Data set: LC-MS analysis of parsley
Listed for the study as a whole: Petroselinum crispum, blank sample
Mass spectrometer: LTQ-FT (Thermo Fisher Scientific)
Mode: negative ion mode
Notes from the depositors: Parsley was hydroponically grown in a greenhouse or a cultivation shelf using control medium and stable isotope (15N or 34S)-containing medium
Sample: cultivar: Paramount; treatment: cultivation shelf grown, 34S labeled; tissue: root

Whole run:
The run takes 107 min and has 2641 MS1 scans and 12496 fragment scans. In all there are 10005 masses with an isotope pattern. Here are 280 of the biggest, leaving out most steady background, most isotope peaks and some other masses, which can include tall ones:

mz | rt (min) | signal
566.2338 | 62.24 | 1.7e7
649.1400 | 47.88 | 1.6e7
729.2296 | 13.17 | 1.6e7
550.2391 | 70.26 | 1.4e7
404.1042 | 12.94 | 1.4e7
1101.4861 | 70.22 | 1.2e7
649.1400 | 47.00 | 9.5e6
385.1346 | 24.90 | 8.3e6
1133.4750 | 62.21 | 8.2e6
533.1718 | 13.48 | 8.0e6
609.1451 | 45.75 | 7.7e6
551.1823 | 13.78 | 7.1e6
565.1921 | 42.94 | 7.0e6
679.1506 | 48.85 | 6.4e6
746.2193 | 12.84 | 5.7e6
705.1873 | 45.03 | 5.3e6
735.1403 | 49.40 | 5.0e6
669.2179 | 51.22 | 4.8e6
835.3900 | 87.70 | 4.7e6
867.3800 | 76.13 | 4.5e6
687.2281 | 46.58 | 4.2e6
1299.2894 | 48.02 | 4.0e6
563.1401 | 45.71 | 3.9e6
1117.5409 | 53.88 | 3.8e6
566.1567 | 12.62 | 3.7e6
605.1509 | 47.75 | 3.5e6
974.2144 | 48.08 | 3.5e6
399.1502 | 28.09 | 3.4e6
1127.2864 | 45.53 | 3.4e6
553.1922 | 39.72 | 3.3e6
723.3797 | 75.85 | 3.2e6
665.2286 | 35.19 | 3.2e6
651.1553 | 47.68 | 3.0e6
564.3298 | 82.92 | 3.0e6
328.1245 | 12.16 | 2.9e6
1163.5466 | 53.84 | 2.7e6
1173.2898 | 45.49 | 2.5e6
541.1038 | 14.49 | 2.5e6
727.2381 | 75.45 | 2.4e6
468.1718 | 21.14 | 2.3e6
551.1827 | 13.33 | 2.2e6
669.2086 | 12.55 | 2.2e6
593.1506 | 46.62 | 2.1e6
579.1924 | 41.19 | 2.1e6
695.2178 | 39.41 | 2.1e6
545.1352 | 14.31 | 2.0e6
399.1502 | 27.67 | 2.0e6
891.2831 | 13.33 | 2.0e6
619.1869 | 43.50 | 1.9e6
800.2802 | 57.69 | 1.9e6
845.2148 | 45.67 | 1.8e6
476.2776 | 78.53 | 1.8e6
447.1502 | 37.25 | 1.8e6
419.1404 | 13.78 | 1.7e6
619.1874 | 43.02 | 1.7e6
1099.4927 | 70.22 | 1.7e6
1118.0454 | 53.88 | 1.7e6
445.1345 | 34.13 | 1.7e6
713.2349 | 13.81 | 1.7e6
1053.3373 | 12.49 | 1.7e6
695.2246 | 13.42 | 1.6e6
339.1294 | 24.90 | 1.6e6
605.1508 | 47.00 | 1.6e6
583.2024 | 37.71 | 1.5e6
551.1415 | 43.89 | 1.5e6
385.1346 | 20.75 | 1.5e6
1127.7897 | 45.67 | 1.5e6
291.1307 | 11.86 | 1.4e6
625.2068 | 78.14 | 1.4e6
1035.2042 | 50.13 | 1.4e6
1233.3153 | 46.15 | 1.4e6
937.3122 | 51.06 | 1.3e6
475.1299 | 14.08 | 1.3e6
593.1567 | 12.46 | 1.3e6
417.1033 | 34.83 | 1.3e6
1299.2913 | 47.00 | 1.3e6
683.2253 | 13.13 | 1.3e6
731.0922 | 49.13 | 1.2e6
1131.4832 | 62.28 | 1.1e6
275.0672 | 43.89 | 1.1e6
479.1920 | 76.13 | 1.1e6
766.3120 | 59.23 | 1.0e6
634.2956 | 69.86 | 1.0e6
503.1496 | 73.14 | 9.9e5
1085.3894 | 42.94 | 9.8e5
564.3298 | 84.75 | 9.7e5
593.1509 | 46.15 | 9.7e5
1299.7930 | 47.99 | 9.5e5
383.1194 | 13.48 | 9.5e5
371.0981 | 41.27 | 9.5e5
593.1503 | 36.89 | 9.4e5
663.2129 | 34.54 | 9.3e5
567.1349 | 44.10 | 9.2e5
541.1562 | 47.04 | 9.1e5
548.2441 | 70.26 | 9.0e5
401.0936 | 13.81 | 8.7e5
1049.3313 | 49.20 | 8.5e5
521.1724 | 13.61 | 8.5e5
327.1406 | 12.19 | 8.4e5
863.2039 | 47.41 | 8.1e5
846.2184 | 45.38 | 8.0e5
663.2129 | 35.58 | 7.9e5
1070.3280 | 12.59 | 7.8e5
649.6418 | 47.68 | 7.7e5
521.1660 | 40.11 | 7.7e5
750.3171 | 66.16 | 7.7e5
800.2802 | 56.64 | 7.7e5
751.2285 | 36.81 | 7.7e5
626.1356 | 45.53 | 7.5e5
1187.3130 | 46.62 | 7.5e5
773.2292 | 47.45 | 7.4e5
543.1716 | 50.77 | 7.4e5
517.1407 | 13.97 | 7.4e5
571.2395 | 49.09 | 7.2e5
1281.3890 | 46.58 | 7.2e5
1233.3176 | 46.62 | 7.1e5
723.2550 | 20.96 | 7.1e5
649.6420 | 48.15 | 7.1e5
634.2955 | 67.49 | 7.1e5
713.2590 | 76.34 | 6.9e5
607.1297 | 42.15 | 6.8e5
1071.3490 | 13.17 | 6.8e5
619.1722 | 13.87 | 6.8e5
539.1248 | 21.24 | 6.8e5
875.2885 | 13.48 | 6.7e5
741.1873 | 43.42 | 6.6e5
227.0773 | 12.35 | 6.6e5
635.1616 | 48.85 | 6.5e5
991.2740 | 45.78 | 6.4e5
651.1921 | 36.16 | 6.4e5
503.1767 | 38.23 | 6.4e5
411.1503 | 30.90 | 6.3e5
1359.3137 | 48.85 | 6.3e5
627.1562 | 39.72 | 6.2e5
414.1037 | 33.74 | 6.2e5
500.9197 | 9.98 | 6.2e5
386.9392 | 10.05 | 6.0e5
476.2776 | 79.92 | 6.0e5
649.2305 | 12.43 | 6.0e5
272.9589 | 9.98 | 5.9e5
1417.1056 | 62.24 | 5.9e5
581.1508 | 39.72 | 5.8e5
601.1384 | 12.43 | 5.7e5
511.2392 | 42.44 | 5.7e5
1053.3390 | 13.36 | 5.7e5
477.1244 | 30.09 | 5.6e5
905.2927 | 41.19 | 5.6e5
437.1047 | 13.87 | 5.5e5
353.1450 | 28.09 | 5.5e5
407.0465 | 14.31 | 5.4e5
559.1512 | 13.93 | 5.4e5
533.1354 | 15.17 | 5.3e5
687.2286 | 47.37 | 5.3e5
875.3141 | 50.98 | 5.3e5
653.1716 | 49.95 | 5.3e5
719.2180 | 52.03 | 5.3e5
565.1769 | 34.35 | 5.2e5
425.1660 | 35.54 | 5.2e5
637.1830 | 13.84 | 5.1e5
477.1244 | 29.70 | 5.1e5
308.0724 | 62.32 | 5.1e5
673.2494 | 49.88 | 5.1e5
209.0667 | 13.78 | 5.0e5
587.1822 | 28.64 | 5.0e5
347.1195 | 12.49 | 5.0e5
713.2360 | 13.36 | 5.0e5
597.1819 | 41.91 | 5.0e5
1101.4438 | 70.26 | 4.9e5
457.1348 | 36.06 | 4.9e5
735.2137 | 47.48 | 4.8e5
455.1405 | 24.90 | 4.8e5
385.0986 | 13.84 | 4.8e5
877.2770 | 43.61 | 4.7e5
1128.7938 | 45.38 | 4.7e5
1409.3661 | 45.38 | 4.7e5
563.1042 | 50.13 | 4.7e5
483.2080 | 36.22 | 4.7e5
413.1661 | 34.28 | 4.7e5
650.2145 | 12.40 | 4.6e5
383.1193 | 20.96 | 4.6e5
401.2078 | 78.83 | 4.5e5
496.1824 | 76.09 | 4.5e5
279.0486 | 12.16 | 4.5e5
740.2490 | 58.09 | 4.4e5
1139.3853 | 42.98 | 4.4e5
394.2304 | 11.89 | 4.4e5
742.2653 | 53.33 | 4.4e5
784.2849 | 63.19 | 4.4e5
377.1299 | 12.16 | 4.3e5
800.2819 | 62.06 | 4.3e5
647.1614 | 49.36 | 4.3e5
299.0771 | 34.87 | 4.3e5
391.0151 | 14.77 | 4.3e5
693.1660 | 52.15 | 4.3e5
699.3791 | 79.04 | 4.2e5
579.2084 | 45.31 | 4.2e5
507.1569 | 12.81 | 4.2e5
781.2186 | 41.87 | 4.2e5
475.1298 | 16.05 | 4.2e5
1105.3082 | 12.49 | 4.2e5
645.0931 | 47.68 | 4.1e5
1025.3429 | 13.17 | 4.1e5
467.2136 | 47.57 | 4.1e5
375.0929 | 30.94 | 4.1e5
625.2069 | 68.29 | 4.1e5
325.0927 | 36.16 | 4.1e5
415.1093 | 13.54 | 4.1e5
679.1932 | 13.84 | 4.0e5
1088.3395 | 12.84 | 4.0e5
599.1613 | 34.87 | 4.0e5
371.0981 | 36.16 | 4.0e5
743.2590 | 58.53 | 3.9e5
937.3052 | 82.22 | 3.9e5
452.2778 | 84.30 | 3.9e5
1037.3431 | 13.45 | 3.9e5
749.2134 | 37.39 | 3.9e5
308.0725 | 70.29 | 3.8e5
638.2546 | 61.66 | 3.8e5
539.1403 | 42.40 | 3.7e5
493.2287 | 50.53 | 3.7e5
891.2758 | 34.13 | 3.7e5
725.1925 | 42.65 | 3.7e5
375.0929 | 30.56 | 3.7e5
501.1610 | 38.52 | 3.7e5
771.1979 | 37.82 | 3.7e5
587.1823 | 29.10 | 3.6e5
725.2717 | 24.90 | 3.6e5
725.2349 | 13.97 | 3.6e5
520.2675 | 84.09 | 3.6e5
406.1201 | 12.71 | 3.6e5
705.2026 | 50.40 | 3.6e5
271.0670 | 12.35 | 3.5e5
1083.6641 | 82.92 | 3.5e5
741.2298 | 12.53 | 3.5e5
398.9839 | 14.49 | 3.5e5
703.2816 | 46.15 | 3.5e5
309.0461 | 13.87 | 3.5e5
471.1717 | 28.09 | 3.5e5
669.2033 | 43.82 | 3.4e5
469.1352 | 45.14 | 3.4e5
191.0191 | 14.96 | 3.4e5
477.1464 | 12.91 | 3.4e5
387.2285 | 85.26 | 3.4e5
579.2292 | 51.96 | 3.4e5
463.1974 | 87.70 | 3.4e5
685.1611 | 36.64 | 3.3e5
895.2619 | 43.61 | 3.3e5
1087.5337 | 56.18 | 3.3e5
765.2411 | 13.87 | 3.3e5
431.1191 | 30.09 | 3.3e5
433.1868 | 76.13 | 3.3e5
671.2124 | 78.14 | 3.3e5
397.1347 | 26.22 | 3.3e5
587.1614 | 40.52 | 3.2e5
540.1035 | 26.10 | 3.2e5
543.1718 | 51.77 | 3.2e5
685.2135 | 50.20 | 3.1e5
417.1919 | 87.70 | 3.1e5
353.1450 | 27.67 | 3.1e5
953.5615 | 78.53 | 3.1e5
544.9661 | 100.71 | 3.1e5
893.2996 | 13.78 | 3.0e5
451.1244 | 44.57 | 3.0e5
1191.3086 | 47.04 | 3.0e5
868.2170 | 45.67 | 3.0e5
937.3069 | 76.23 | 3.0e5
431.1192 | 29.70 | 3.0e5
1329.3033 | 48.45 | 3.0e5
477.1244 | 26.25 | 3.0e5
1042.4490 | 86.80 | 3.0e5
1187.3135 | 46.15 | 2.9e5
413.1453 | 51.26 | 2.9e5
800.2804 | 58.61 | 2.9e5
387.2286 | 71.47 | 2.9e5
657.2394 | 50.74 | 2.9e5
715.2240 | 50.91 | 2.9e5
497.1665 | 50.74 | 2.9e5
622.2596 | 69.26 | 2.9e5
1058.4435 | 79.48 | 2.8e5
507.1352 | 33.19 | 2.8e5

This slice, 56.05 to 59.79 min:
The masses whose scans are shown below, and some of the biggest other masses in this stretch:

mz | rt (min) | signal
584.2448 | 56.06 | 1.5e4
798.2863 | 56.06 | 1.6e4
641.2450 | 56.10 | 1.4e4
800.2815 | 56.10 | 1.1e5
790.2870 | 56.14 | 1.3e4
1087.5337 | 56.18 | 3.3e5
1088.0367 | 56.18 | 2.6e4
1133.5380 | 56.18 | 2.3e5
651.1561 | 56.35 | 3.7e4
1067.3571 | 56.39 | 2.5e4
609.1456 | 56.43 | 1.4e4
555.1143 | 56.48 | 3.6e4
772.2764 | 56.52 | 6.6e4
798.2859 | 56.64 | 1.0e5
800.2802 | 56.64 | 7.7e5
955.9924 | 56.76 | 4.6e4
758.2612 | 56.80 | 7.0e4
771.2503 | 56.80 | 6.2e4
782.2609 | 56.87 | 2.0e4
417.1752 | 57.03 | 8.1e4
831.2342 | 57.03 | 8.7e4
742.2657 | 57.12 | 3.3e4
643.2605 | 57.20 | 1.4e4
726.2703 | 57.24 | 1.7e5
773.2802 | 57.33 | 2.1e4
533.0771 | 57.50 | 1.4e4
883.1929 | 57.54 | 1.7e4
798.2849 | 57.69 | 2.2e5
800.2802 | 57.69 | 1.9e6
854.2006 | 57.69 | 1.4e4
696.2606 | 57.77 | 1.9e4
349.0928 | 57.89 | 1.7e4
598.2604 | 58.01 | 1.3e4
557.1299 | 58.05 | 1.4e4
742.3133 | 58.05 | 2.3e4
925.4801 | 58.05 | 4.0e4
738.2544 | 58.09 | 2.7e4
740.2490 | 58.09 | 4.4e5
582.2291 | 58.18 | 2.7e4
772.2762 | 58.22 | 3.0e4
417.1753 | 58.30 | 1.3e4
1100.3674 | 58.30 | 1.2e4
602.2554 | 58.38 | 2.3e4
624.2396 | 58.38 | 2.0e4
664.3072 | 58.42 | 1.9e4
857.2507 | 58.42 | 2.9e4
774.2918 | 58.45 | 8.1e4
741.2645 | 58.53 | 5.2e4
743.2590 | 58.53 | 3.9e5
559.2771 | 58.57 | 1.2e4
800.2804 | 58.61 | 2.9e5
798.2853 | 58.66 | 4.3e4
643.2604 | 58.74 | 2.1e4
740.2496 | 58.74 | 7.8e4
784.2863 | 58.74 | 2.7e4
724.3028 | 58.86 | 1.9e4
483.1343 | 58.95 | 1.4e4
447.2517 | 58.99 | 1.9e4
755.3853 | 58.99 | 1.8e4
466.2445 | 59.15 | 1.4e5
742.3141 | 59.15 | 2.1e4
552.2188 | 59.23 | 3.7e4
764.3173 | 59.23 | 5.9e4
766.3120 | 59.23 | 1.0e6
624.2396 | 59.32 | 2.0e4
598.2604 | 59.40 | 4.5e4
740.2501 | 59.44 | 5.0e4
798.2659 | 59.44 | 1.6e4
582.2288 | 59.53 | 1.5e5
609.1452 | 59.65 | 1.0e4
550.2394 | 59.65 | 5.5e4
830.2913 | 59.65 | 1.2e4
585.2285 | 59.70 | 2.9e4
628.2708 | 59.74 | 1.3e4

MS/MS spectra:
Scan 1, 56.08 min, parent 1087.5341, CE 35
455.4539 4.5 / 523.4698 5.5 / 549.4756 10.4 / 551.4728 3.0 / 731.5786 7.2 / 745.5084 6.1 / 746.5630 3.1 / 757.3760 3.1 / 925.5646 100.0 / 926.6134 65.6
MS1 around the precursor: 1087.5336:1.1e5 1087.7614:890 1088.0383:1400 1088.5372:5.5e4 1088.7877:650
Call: Ion formula probably C53H83O23-. Another ion of the same compound would help confirm this. Much of the strong signal is not assigned to this ion.

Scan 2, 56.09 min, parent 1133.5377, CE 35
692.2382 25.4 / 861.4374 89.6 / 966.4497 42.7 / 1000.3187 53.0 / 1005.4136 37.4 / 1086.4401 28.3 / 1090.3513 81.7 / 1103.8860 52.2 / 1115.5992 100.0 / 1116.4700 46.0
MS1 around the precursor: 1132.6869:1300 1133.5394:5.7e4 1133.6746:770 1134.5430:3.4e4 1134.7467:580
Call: Ion formula probably C54H85O25-. Much of the strong signal is not assigned to this ion.

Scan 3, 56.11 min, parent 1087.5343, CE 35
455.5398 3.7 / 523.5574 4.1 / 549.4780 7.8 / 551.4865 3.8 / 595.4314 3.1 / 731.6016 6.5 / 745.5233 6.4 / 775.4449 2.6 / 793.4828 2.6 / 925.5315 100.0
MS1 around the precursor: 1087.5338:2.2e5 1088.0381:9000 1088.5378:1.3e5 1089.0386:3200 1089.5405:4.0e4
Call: Ion formula probably C53H83O23-. Another ion of the same compound would help confirm this. Estimated probability 0.71.

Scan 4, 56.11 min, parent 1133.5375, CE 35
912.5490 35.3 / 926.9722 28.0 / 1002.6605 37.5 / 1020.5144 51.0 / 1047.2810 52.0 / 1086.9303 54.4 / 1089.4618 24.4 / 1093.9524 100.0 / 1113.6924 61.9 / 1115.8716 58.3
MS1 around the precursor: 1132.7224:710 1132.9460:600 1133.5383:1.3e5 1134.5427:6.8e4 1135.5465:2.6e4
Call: Ion formula probably C54H85O25-. A better scan would help confirm this. Much of the strong signal is not assigned to this ion.

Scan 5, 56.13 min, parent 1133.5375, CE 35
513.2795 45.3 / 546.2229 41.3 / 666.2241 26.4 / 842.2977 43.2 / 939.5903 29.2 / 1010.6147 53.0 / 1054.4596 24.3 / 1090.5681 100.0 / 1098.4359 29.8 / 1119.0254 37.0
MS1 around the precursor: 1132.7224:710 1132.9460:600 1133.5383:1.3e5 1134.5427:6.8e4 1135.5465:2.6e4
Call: Ion formula probably C54H85O25-. Much of the strong signal is not assigned to this ion.

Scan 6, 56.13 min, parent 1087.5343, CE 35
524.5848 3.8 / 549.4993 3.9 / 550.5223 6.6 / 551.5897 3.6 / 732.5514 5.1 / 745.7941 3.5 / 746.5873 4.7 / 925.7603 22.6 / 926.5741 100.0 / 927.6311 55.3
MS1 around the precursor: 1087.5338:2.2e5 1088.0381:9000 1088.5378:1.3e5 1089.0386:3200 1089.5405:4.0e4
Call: Ion formula probably C53H83O23-. Another ion of the same compound would help confirm this. Much of the strong signal is not assigned to this ion.

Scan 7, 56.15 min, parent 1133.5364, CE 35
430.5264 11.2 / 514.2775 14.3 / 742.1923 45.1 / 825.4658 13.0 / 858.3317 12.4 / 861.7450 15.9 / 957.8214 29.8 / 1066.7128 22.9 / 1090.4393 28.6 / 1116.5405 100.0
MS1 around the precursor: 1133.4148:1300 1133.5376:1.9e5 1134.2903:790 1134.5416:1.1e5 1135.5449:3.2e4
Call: Ion formula probably C54H85O25-. A better scan would help confirm this.

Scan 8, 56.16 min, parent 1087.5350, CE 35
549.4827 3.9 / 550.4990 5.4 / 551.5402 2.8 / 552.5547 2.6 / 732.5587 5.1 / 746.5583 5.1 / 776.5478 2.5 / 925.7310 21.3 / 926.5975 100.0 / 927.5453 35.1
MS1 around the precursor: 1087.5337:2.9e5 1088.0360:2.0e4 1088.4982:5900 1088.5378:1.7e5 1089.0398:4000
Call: Ion formula probably C53H83O23-. Another ion of the same compound would help confirm this. Much of the strong signal is not assigned to this ion.

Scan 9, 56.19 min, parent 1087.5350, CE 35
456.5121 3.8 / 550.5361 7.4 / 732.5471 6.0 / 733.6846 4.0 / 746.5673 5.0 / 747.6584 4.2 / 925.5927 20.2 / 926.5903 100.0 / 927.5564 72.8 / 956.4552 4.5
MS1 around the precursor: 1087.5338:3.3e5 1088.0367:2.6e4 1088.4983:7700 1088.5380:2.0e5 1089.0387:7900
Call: Ion formula probably C53H83O23-. Another ion of the same compound would help confirm this. Much of the strong signal is not assigned to this ion.

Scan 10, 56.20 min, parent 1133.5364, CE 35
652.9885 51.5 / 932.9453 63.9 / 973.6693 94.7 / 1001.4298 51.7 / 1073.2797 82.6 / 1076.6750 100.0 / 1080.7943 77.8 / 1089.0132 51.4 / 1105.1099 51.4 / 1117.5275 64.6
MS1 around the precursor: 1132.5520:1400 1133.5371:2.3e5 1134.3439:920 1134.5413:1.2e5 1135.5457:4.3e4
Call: Ion formula probably C54H85O25-. A better scan would help confirm this. Much of the strong signal is not assigned to this ion.

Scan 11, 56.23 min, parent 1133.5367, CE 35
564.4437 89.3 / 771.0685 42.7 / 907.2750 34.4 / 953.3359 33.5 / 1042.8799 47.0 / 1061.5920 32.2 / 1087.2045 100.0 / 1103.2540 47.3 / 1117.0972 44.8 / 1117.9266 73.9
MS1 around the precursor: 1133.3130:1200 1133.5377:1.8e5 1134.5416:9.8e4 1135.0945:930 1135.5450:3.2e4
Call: Ion formula probably C54H85O25-. A better scan would help confirm this. Much of the strong signal is not assigned to this ion.

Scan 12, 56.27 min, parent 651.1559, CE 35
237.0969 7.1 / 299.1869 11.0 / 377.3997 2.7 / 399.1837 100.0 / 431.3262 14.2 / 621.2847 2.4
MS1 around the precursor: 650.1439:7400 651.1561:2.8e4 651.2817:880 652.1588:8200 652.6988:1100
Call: Candidate ion formulas, none certain: C23H32N4O16P- 0.10. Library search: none.

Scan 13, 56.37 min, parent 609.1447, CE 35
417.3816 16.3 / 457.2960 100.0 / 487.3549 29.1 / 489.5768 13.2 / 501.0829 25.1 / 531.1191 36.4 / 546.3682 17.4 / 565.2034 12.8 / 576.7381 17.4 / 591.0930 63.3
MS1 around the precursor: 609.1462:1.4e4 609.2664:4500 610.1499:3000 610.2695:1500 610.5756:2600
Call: Ion formula probably C27H29O16-. Much of the strong signal is not assigned to this ion.

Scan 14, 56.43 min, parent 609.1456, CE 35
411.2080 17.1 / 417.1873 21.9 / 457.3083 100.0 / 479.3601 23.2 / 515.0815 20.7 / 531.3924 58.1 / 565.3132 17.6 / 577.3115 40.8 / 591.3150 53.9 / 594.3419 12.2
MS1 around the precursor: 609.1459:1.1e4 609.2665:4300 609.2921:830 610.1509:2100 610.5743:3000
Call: Ion formula probably C27H29O16-. A better scan would help confirm this. Much of the strong signal is not assigned to this ion.

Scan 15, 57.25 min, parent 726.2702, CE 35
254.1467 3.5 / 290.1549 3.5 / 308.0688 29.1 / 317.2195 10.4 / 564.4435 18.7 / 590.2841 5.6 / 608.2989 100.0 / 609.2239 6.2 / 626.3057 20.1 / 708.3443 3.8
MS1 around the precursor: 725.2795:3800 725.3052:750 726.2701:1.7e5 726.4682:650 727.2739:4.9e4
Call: Candidate ion formulas, none certain: C36H44N3O11S- 0.17. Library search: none.

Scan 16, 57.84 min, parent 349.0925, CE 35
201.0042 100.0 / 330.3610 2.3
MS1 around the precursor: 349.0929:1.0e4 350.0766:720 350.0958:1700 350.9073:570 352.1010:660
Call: Composition C17H17O8-; not identified further. A better scan would help confirm this. Estimated probability 0.93.
Peaks: 201.0042: C7H5O7-
Possible structures for C16H16O6 [M+HCOO]- (probability): Oxypeucedanin, CC(C)(O)C(O)COc1c2ccoc2cc2oc(=O)ccc12: 26%; Heraclenol, CC(C)(O)C(O)COc1c2occc2cc2ccc(=O)oc12: 20%; none of these: 54%

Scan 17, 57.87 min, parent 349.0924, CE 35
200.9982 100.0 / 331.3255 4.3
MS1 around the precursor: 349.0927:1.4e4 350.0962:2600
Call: Composition C17H17O8-; not identified further. A better scan would help confirm this.

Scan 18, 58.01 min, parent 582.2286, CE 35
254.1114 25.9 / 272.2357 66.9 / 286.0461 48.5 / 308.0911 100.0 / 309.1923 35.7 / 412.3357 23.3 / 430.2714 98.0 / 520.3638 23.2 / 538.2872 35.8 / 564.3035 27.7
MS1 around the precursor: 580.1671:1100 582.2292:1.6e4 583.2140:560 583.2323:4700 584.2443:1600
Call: No formula scored well. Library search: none.

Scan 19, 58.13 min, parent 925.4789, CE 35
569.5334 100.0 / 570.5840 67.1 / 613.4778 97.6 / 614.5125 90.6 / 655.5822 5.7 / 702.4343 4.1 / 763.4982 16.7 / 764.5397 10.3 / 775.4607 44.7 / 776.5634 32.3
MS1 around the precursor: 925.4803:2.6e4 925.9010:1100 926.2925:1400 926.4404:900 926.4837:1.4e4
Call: Ion formula probably C47H73O18-.

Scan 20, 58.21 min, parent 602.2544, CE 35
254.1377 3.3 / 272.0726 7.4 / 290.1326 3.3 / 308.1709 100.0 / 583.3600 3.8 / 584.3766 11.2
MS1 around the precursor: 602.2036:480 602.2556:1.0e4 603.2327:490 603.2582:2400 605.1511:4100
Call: Candidate ion formulas, none certain: C30H40N3O8S- 0.10. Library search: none.

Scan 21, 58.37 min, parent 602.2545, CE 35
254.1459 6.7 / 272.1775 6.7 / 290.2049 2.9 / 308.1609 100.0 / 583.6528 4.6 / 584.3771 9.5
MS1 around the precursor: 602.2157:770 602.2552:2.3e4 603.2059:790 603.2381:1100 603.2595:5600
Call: Candidate ion formulas, none certain: C30H40N3O8S- 0.10. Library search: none.

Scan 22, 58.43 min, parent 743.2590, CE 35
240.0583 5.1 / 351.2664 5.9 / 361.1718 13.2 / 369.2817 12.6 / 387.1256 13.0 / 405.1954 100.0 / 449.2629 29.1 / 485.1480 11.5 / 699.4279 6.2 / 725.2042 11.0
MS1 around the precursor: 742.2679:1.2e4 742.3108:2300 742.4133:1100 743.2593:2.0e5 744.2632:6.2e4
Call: No formula scored well. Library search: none.

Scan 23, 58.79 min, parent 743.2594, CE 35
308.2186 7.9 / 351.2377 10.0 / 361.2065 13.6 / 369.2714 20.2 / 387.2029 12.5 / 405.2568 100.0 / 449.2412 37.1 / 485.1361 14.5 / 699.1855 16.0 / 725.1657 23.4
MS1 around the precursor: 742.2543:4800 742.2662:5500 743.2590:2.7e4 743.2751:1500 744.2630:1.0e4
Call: Candidate ion formulas, none certain: C35H43N4O12S- 0.12. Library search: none.

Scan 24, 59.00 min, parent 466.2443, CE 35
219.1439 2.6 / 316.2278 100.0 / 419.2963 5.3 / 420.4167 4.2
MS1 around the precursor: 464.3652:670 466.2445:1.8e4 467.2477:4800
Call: Ion formula probably C24H36NO8-. Estimated probability 0.75.
Peaks: 316.2278: C20H30NO2-

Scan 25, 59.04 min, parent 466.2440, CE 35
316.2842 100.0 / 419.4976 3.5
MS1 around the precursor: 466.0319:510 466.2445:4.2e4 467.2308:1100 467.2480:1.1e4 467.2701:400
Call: Ion formula probably C24H36NO8-. A better scan would help confirm this. Much of the strong signal is not assigned to this ion.

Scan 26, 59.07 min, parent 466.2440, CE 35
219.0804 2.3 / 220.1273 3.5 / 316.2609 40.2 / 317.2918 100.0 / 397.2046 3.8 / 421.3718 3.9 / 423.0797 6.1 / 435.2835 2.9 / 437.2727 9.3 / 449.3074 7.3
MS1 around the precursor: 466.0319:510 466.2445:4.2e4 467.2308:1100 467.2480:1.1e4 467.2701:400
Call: Ion formula probably C24H36NO8-. A better scan would help confirm this. Much of the strong signal is not assigned to this ion.

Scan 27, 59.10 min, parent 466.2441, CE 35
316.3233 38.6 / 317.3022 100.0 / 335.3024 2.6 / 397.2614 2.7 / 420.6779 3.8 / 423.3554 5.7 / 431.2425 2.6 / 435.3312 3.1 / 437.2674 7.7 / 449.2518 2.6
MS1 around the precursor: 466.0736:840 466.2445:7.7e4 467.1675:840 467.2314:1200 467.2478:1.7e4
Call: Ion formula probably C24H36NO8-. A better scan would help confirm this. Much of the strong signal is not assigned to this ion.

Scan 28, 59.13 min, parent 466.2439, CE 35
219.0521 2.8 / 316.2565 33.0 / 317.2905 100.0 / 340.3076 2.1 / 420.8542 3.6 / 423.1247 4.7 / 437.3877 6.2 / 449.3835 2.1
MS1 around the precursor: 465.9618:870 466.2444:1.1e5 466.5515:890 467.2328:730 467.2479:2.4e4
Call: Ion formula probably C24H36NO8-. A better scan would help confirm this. Much of the strong signal is not assigned to this ion.

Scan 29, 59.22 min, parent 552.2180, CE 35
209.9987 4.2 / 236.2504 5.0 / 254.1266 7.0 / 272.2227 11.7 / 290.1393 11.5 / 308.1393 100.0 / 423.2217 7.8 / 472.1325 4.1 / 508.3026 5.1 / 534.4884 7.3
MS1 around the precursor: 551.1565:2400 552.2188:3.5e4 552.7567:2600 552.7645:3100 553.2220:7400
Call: Candidate ion formulas, none certain: C18H39N3O14P- 0.36. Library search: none.

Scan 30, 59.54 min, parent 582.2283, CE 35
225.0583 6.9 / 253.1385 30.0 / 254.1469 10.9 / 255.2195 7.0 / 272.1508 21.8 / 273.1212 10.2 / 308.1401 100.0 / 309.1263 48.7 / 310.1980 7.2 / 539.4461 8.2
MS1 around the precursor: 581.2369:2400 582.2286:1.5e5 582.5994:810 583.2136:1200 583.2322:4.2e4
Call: Candidate ion formulas, none certain: C30H36N3O7S- 0.20. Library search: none.

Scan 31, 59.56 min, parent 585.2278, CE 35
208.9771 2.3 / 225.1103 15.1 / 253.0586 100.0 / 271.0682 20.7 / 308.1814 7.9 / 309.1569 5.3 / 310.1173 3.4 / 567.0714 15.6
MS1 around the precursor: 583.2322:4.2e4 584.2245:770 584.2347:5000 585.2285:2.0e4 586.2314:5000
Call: Candidate ion formulas, none certain: C30H37N2O8S- 0.26. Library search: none.

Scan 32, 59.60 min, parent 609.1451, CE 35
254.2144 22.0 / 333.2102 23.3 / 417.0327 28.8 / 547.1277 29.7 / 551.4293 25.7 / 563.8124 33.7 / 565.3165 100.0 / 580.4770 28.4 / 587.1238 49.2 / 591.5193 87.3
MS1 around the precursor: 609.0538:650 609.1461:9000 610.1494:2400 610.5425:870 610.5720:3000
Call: Ion formula probably C27H29O16-. Much of the strong signal is not assigned to this ion.

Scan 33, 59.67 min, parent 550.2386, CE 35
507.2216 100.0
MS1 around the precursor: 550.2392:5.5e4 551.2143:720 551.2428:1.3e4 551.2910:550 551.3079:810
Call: Candidate ion formulas, none certain: C38H32NO3- 0.74. Top candidate: [M-H]- of C38H33NO3. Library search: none.

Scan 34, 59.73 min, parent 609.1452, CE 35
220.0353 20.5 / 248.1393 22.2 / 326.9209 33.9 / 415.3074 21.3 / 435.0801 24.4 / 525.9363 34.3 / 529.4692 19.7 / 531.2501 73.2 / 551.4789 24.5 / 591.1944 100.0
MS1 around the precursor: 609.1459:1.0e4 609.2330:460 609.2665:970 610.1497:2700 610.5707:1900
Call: Ion formula probably C27H29O16-. Much of the strong signal is not assigned to this ion.

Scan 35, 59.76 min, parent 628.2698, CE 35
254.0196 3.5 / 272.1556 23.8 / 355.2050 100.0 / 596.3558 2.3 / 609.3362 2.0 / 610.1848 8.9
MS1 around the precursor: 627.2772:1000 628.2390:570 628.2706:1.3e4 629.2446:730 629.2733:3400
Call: Candidate ion formulas, none certain: C32H42N3O8S- 0.10. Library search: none.

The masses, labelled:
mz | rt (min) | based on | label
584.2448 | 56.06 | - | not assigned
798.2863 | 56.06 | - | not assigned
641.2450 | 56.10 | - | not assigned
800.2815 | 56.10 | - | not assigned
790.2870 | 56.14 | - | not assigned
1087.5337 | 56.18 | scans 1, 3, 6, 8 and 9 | tentatively C53H83O23- (the spectrum may be mixed)
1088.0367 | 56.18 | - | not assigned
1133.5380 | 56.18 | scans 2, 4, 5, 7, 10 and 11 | tentatively C54H85O25- (the spectrum may be mixed)
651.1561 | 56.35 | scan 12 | not assigned
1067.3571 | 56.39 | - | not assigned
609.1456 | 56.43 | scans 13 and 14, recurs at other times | tentatively C27H29O16- (the spectrum may be mixed) (perhaps background, or a peak's tail)
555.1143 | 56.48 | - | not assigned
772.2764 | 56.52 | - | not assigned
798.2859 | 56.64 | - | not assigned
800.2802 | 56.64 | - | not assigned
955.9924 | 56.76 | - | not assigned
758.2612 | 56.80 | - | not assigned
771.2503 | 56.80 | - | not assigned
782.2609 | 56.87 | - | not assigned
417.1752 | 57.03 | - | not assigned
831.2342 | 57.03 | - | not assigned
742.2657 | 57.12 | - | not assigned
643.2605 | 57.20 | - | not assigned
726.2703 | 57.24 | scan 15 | not assigned
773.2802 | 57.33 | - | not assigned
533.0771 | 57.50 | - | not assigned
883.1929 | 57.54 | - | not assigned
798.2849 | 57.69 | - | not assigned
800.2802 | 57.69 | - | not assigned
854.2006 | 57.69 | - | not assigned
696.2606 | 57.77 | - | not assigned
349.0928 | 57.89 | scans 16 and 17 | probably C17H17O8-
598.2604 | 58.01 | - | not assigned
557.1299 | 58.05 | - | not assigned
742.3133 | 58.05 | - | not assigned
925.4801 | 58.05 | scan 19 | tentatively C47H73O18-
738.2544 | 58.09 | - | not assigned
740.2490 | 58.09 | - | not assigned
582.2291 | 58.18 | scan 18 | not assigned
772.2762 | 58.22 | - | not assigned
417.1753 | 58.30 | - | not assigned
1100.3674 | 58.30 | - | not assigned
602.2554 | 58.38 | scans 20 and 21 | not assigned
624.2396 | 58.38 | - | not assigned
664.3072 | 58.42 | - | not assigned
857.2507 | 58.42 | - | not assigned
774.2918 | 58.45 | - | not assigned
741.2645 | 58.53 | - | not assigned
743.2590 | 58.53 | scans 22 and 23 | not assigned
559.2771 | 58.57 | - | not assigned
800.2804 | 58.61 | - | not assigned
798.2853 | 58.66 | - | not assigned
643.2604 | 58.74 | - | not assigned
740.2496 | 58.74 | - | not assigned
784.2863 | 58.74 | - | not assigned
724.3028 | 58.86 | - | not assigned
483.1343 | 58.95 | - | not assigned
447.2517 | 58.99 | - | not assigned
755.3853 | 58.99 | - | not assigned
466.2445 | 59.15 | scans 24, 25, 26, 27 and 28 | tentatively C24H36NO8-
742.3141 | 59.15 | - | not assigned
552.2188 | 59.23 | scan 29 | not assigned
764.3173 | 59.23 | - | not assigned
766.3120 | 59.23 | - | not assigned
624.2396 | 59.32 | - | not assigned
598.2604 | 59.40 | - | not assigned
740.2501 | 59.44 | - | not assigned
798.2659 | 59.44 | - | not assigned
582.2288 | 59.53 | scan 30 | not assigned
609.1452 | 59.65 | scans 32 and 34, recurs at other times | tentatively C27H29O16- (the spectrum may be mixed) (perhaps background, or a peak's tail)
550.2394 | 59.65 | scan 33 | not assigned
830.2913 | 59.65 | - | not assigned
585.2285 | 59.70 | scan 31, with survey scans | probably an isotope peak of 582.2288
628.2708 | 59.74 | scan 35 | not assigned